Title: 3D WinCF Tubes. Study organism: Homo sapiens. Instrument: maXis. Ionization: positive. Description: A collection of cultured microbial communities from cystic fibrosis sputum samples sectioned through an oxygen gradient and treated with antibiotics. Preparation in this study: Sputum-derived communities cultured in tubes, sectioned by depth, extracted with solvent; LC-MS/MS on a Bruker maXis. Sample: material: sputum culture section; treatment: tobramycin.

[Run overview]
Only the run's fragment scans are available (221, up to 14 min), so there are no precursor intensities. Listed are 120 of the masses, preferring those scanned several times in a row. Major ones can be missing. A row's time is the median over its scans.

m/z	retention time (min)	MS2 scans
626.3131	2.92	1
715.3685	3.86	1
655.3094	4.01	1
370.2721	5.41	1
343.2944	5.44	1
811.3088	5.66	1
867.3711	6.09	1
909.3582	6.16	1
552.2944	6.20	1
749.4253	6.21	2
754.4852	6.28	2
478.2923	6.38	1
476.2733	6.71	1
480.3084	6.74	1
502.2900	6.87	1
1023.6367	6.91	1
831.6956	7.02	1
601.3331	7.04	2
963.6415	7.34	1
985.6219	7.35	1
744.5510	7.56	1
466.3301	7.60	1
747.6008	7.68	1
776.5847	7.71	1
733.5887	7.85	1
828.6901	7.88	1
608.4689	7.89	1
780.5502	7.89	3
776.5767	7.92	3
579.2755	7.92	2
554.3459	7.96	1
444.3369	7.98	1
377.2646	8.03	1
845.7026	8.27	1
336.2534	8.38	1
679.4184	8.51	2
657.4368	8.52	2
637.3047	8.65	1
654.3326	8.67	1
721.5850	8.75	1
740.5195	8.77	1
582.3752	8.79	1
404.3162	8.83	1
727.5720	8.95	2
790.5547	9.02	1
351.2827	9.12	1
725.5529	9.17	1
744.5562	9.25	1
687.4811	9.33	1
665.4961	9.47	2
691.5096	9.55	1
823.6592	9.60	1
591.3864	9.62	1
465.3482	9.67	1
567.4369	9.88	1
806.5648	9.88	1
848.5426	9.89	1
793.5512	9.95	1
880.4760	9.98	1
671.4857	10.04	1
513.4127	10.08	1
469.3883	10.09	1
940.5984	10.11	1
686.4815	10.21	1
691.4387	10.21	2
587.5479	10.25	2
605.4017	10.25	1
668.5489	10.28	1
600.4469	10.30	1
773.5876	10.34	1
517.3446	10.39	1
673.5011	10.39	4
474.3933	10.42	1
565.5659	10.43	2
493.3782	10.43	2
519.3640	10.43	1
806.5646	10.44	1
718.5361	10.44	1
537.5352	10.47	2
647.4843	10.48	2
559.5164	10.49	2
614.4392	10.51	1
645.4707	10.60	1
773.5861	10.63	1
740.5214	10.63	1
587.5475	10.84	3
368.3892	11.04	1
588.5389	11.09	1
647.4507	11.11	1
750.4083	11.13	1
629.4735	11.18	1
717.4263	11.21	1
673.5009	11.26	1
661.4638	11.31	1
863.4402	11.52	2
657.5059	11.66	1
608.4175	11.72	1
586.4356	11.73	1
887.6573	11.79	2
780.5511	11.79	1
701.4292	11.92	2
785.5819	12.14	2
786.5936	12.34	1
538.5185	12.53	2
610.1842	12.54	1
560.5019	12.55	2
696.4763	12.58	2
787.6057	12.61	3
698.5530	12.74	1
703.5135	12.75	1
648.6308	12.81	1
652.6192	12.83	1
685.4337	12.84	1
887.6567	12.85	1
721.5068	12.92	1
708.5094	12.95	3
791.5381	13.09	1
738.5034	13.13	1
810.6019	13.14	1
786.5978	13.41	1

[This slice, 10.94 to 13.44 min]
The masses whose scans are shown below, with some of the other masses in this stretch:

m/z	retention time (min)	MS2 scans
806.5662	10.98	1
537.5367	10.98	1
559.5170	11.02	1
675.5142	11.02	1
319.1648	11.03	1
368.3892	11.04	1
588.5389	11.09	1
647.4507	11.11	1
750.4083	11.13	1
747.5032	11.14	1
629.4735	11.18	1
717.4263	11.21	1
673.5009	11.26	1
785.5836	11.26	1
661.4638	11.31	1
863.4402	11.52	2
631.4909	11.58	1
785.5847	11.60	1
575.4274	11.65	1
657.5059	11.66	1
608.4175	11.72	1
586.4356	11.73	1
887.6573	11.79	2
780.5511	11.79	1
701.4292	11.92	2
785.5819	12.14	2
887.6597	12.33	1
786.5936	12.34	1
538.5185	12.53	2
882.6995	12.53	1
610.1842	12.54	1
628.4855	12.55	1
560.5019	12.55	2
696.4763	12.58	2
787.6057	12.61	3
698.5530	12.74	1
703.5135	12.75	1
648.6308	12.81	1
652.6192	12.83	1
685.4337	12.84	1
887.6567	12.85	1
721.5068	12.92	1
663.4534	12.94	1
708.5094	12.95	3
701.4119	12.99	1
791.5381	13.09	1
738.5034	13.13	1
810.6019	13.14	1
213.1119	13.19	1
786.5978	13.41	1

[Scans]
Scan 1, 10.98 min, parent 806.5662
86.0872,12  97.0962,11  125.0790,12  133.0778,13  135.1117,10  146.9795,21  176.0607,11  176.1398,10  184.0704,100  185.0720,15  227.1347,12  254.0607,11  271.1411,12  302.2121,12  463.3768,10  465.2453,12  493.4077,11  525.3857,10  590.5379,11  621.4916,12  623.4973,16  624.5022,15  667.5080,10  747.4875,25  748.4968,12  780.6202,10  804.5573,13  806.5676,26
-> Best ion formula, uncertain: C46H81NO8P+.

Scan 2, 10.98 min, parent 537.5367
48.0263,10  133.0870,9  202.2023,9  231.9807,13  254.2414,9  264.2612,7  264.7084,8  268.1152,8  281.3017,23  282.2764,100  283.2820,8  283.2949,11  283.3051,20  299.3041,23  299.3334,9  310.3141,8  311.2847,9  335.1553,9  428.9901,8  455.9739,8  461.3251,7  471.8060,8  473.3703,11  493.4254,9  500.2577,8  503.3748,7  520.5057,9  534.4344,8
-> Best ion formula, uncertain: C34H69N2O2+.
Fragment ions: 282.2764 C18H36NO+; 299.3041 C18H39N2O+; 520.5057 C34H66NO2+ loss of NH3
Chance of each structure for C34H68N2O2 [M+H]+: N-[2-(hexadecanoylamino)ethyl]hexadecanamide, CCCCCCCCCCCCCCCC(=O)NCCNC(=O)CCCCCCCCCCCCCCC (0.37); something else (0.63)

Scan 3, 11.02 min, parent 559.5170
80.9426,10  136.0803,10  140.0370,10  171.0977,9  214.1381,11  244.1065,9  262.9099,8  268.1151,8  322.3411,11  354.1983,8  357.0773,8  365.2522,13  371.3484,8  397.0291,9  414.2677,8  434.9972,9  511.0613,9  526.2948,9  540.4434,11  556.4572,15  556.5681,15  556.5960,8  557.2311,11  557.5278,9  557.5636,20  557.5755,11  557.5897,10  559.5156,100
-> Best ion formula, uncertain: C34H68N2NaO2+. This ion alone may not settle the call.

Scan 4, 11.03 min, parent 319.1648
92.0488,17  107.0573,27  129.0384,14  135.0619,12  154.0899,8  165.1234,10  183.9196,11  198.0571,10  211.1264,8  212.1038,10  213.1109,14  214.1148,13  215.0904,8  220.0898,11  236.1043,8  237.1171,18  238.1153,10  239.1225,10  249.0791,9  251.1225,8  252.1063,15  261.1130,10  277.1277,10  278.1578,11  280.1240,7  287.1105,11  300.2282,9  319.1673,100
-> Best ion formula, uncertain: C20H24NaO2+. This ion alone may not settle the call. Some main peaks are unassigned, so the spectrum may be mixed.

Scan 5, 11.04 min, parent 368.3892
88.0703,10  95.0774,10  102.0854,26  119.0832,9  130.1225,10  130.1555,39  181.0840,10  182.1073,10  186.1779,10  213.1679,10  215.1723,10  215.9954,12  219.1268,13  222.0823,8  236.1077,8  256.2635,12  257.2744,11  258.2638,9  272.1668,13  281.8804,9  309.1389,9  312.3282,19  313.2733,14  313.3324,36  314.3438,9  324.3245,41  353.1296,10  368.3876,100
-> Best ion formula, uncertain: C24H50NO+.

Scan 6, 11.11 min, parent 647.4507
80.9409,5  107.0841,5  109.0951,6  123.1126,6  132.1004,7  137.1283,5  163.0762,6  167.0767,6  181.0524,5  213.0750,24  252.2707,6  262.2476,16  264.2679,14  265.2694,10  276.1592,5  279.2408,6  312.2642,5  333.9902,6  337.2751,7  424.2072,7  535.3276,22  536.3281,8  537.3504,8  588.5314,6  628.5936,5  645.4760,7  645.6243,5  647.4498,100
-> Best ion formula, uncertain: C36H64NaO8+. This ion alone may not settle the call.

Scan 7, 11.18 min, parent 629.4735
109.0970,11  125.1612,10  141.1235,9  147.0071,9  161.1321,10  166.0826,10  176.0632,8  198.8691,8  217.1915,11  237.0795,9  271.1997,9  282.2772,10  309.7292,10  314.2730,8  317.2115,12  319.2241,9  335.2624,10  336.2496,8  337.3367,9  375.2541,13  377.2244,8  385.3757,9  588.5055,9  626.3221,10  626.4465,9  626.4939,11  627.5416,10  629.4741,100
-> Best ion formula, uncertain: C37H66NaO6+. This ion alone may not settle the call.

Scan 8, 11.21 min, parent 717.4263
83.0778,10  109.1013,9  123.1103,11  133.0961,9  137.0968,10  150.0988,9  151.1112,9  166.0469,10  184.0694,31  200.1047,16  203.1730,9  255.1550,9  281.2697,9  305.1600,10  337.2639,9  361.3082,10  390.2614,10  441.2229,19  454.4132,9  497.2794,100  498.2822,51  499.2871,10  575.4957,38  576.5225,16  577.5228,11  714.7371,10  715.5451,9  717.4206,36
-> Small ions: 137.0968 C9H13O+, 133.0961 C5H13N2O2+, 109.1013 C8H13+.

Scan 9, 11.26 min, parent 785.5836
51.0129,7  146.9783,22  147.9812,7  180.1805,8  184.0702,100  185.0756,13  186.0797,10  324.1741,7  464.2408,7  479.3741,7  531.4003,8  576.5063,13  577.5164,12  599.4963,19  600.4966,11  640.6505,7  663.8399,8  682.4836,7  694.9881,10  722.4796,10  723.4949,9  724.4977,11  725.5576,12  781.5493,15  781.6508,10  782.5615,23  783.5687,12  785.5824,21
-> Best ion formula, uncertain: C43H82N2O8P+. This scan alone may not settle the call.

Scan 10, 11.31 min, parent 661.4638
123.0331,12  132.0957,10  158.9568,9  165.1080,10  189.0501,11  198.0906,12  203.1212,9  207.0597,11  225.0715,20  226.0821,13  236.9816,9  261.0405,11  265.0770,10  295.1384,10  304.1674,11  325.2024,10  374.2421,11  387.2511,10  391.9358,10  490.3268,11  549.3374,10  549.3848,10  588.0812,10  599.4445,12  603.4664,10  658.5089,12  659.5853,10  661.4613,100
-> Best ion formula, uncertain: C37H66NaO8+. This ion alone may not settle the call.

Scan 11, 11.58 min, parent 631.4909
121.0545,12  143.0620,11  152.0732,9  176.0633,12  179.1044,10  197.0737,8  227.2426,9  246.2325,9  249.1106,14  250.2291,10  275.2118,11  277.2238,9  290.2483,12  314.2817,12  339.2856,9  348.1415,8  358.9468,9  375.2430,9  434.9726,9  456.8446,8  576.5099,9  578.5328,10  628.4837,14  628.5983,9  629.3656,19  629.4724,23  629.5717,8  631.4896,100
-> Best ion formula, uncertain: C39H67O6+. This scan alone may not settle the call.

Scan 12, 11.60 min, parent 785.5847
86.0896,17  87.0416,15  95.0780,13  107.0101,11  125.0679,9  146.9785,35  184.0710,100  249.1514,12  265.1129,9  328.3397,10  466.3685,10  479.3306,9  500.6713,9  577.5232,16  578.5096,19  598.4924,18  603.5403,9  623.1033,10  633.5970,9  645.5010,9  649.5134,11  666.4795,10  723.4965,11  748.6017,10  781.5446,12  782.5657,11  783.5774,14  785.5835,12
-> Best ion formula, uncertain: C43H82N2O8P+.
Fragment ions: 578.5096 C36H68NO4+; 598.4924 C35H69NO4P+

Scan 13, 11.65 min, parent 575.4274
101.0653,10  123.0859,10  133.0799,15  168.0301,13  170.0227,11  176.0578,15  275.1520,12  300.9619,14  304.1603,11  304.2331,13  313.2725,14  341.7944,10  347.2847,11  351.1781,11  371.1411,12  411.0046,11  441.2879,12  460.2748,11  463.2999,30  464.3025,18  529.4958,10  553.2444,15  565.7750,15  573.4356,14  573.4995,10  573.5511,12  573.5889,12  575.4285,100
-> Best ion formula, uncertain: C33H60NaO6+. This scan alone may not settle the call. Some main peaks are unassigned, so the spectrum may be mixed.

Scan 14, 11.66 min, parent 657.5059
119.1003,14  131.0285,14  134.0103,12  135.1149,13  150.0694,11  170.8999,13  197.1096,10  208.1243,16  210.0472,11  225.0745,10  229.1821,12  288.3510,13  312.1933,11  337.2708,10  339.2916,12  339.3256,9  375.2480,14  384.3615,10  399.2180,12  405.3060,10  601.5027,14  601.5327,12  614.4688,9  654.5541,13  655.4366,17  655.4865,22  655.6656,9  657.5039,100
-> Best ion formula, uncertain: C39H70NaO6+. This ion alone may not settle the call.

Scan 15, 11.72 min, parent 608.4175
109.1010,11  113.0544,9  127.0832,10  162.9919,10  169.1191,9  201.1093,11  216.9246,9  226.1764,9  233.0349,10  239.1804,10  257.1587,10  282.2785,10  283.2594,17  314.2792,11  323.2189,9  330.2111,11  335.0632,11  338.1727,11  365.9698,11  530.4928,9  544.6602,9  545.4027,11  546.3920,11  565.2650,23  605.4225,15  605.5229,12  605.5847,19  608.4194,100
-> Best ion formula, uncertain: C36H60NNaO3P+. This ion alone may not settle the call.

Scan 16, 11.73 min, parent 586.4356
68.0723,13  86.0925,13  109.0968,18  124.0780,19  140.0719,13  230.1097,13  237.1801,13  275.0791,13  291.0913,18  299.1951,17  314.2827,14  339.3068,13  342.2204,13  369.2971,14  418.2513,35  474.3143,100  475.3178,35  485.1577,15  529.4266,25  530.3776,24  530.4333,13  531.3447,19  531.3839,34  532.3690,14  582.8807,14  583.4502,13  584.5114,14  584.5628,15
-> Best ion formula, uncertain: C38H56N3O2+. This scan alone may not settle the call.

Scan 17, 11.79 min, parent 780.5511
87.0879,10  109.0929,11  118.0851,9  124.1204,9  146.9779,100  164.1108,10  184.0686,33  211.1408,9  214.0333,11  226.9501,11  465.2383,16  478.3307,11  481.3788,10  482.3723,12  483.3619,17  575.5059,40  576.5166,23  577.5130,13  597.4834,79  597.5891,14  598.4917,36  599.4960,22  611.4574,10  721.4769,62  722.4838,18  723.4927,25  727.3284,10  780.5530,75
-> Best ion formula, uncertain: C44H79NO8P+. Likely class: Glycerophospholipids.
Fragment ions: 118.0851 C5H12NO2+; 465.2383 C25H38O6P+; 478.3307 C24H49NO6P+; 481.3788 C29H54O3P+; 482.3723 C28H53NO3P+; 611.4574 C32H68O8P+; 721.4769 C41H70O8P+ loss of C3H9N; 723.4927 C41H72O8P+ loss of C3H7N; 780.5530 C44H79NO8P+ precursor

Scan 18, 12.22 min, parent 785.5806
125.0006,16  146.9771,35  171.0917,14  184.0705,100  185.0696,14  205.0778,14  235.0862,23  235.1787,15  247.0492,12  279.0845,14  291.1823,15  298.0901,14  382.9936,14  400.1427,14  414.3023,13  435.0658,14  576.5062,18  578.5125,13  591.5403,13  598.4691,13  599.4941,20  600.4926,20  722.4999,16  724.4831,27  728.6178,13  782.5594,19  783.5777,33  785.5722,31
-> Best ion formula, uncertain: C43H82N2O8P+.

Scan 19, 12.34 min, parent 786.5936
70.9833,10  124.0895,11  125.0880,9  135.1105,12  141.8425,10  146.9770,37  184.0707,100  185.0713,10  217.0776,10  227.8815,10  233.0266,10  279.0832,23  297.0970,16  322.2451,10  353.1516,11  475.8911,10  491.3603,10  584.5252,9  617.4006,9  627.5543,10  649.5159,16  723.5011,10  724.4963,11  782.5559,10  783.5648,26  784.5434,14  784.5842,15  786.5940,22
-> Composition C44H85NO8P+; not identified further. This scan alone may not settle the call.

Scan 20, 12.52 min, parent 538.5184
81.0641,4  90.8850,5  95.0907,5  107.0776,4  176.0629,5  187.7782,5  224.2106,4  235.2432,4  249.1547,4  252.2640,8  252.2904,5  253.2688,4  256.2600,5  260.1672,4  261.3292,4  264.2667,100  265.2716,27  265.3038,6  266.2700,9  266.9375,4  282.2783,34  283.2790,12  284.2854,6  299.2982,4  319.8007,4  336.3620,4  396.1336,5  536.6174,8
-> Cer 18:1;O2/16:0, C34H67NO3, [M+H]+; ceramide by its class-specific fragments.
Fragment ions: 235.2432 C17H31+; 264.2667 C18H34N+; 282.2783 C18H36NO+; 336.3620 C23H46N+

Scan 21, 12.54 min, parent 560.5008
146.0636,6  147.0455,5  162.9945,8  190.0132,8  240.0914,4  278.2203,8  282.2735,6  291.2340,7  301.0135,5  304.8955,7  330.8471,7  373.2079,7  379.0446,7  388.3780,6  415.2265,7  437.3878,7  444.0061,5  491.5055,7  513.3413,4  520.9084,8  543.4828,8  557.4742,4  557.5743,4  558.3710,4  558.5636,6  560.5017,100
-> Comes out with scan 20, and together they fit one molecule, C34H67NO3, as [M+H]+ there and [M+Na]+ here. So this ion is probably C34H67NNaO3+.

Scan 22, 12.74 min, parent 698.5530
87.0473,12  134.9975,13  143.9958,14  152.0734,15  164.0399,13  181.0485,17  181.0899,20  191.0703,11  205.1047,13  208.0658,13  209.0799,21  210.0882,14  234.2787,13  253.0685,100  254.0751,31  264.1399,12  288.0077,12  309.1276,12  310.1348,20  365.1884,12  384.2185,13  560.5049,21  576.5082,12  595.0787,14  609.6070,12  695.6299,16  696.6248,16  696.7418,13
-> Best ion formula, uncertain: C40H76NO8+. This scan alone may not settle the call.

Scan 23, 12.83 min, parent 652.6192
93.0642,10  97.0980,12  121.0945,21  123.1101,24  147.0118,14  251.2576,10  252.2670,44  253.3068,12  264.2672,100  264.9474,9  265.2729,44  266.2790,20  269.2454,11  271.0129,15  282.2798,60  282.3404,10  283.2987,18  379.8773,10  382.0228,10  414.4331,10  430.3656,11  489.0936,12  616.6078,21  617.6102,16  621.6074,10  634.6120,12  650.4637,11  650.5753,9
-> Tentatively the lipid Cer 41:1;O3 (C41H81NO4, [M+H]+).
Fragment ions: 252.2670 C17H34N+; 264.2672 C18H34N+; 269.2454 C17H33O2+; 282.2798 C18H36NO+; 283.2987 C19H39O+; 634.6120 C41H80NO3+ loss of H2O

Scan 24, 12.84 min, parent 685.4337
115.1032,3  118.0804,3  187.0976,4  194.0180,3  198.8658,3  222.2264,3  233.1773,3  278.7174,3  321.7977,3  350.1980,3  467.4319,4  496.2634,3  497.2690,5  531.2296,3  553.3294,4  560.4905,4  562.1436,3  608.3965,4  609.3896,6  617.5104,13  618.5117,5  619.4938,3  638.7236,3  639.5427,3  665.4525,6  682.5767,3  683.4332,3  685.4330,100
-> Composition C42H63NaO4P+; not identified further. This ion alone may not settle the call.

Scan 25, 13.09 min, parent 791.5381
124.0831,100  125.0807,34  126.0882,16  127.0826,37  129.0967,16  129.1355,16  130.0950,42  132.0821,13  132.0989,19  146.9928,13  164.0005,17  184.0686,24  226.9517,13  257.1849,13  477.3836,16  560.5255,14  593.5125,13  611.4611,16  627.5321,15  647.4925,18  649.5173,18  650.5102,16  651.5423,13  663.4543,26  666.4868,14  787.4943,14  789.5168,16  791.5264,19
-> Best ion formula, uncertain: C45H77NO8P+. What was isolated is the M+1 isotope of that ion.

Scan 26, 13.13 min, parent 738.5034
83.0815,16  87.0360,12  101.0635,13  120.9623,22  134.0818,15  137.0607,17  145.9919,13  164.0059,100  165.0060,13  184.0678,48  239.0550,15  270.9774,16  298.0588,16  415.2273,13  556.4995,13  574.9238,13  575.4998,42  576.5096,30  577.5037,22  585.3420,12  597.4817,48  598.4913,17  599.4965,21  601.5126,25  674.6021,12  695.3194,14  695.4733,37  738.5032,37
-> Best ion formula, uncertain: C39H74NNaO8P+.
Fragment ions: 134.0818 C5H12NO3+; 597.4817 C37H66NaO4+; 599.4965 C37H68NaO4+; 601.5126 C37H70NaO4+; 738.5032 C39H74NNaO8P+ precursor

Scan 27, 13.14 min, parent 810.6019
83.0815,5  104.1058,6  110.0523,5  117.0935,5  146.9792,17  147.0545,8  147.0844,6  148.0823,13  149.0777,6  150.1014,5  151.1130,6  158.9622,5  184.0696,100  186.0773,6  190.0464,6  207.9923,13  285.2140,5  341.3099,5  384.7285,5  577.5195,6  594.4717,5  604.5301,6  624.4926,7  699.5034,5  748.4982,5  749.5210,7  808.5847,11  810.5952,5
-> Composition C46H85NO8P+; not identified further.

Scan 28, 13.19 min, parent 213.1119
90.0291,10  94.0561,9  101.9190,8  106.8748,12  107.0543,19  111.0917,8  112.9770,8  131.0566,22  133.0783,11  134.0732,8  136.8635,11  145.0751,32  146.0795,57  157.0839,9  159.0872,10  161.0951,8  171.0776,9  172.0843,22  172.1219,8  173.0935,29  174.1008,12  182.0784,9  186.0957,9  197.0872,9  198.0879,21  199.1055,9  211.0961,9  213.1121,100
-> Small ions: 111.0917 C6H11N2+.

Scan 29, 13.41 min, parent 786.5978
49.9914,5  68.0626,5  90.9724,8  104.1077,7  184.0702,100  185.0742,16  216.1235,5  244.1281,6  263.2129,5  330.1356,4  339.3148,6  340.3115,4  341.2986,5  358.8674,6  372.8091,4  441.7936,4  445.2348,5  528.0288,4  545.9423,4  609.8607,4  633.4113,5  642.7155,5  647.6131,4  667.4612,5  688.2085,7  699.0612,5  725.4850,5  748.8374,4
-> Composition C44H85NO8P+; not identified further.

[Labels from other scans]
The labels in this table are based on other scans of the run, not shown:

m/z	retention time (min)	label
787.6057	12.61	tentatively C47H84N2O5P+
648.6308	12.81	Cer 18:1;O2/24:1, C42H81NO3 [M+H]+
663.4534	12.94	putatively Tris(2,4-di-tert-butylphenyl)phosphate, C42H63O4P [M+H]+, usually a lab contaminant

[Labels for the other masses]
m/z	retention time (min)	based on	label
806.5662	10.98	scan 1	tentatively C46H81NO8P+
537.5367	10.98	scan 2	tentatively C34H69N2O2+
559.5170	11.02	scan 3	tentatively C34H68N2NaO2+
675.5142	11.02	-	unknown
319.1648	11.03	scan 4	tentatively C20H24NaO2+ (the spectrum may be mixed)
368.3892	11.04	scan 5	tentatively C24H50NO+
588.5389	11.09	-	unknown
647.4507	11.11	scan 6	tentatively C36H64NaO8+
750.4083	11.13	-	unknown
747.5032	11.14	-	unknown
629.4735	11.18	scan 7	tentatively C37H66NaO6+
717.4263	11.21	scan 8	unknown
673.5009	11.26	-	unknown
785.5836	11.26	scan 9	tentatively C43H82N2O8P+
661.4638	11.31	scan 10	tentatively C37H66NaO8+
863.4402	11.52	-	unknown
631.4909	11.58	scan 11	tentatively C39H67O6+
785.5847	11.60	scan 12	tentatively C43H82N2O8P+
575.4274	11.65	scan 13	tentatively C33H60NaO6+ (the spectrum may be mixed)
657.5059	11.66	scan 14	tentatively C39H70NaO6+
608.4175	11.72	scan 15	tentatively C36H60NNaO3P+
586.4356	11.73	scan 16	tentatively C38H56N3O2+
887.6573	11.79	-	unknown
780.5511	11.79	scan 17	tentatively C44H79NO8P+
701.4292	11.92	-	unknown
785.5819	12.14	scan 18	tentatively C43H82N2O8P+
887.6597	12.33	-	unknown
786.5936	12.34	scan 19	probably C44H85NO8P+
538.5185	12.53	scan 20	Cer 18:1;O2/16:0, C34H67NO3 [M+H]+
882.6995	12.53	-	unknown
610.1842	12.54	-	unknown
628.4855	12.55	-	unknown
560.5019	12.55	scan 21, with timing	probably [M+Na]+ of the molecule that gives 538.5185 (Cer 18:1;O2/16:0)
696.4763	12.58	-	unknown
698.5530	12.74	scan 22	tentatively C40H76NO8+
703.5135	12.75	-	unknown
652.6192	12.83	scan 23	tentatively Cer 41:1;O3, C41H81NO4 [M+H]+
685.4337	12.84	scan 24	probably C42H63NaO4P+
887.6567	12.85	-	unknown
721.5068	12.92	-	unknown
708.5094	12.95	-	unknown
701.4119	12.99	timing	probably [M+K]+ of the molecule that gives 663.4534 (putatively Tris(2,4-di-tert-butylphenyl)phosphate), usually a lab contaminant
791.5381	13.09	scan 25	perhaps an isotope peak of C45H77NO8P+
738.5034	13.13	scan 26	tentatively C39H74NNaO8P+
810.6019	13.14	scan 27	probably C46H85NO8P+
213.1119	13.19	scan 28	unknown
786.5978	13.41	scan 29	probably C44H85NO8P+

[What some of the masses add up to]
- At 12.53 min, 2 masses probably come from one molecule, Cer 18:1;O2/16:0 (C34H67NO3): 538.5185 [M+H]+ and 560.5019 [M+Na]+.
- At 12.94 min, 2 masses probably come from one molecule, putatively Tris(2,4-di-tert-butylphenyl)phosphate (C42H63O4P), usually a lab contaminant: 663.4534 [M+H]+ and 701.4119 [M+K]+.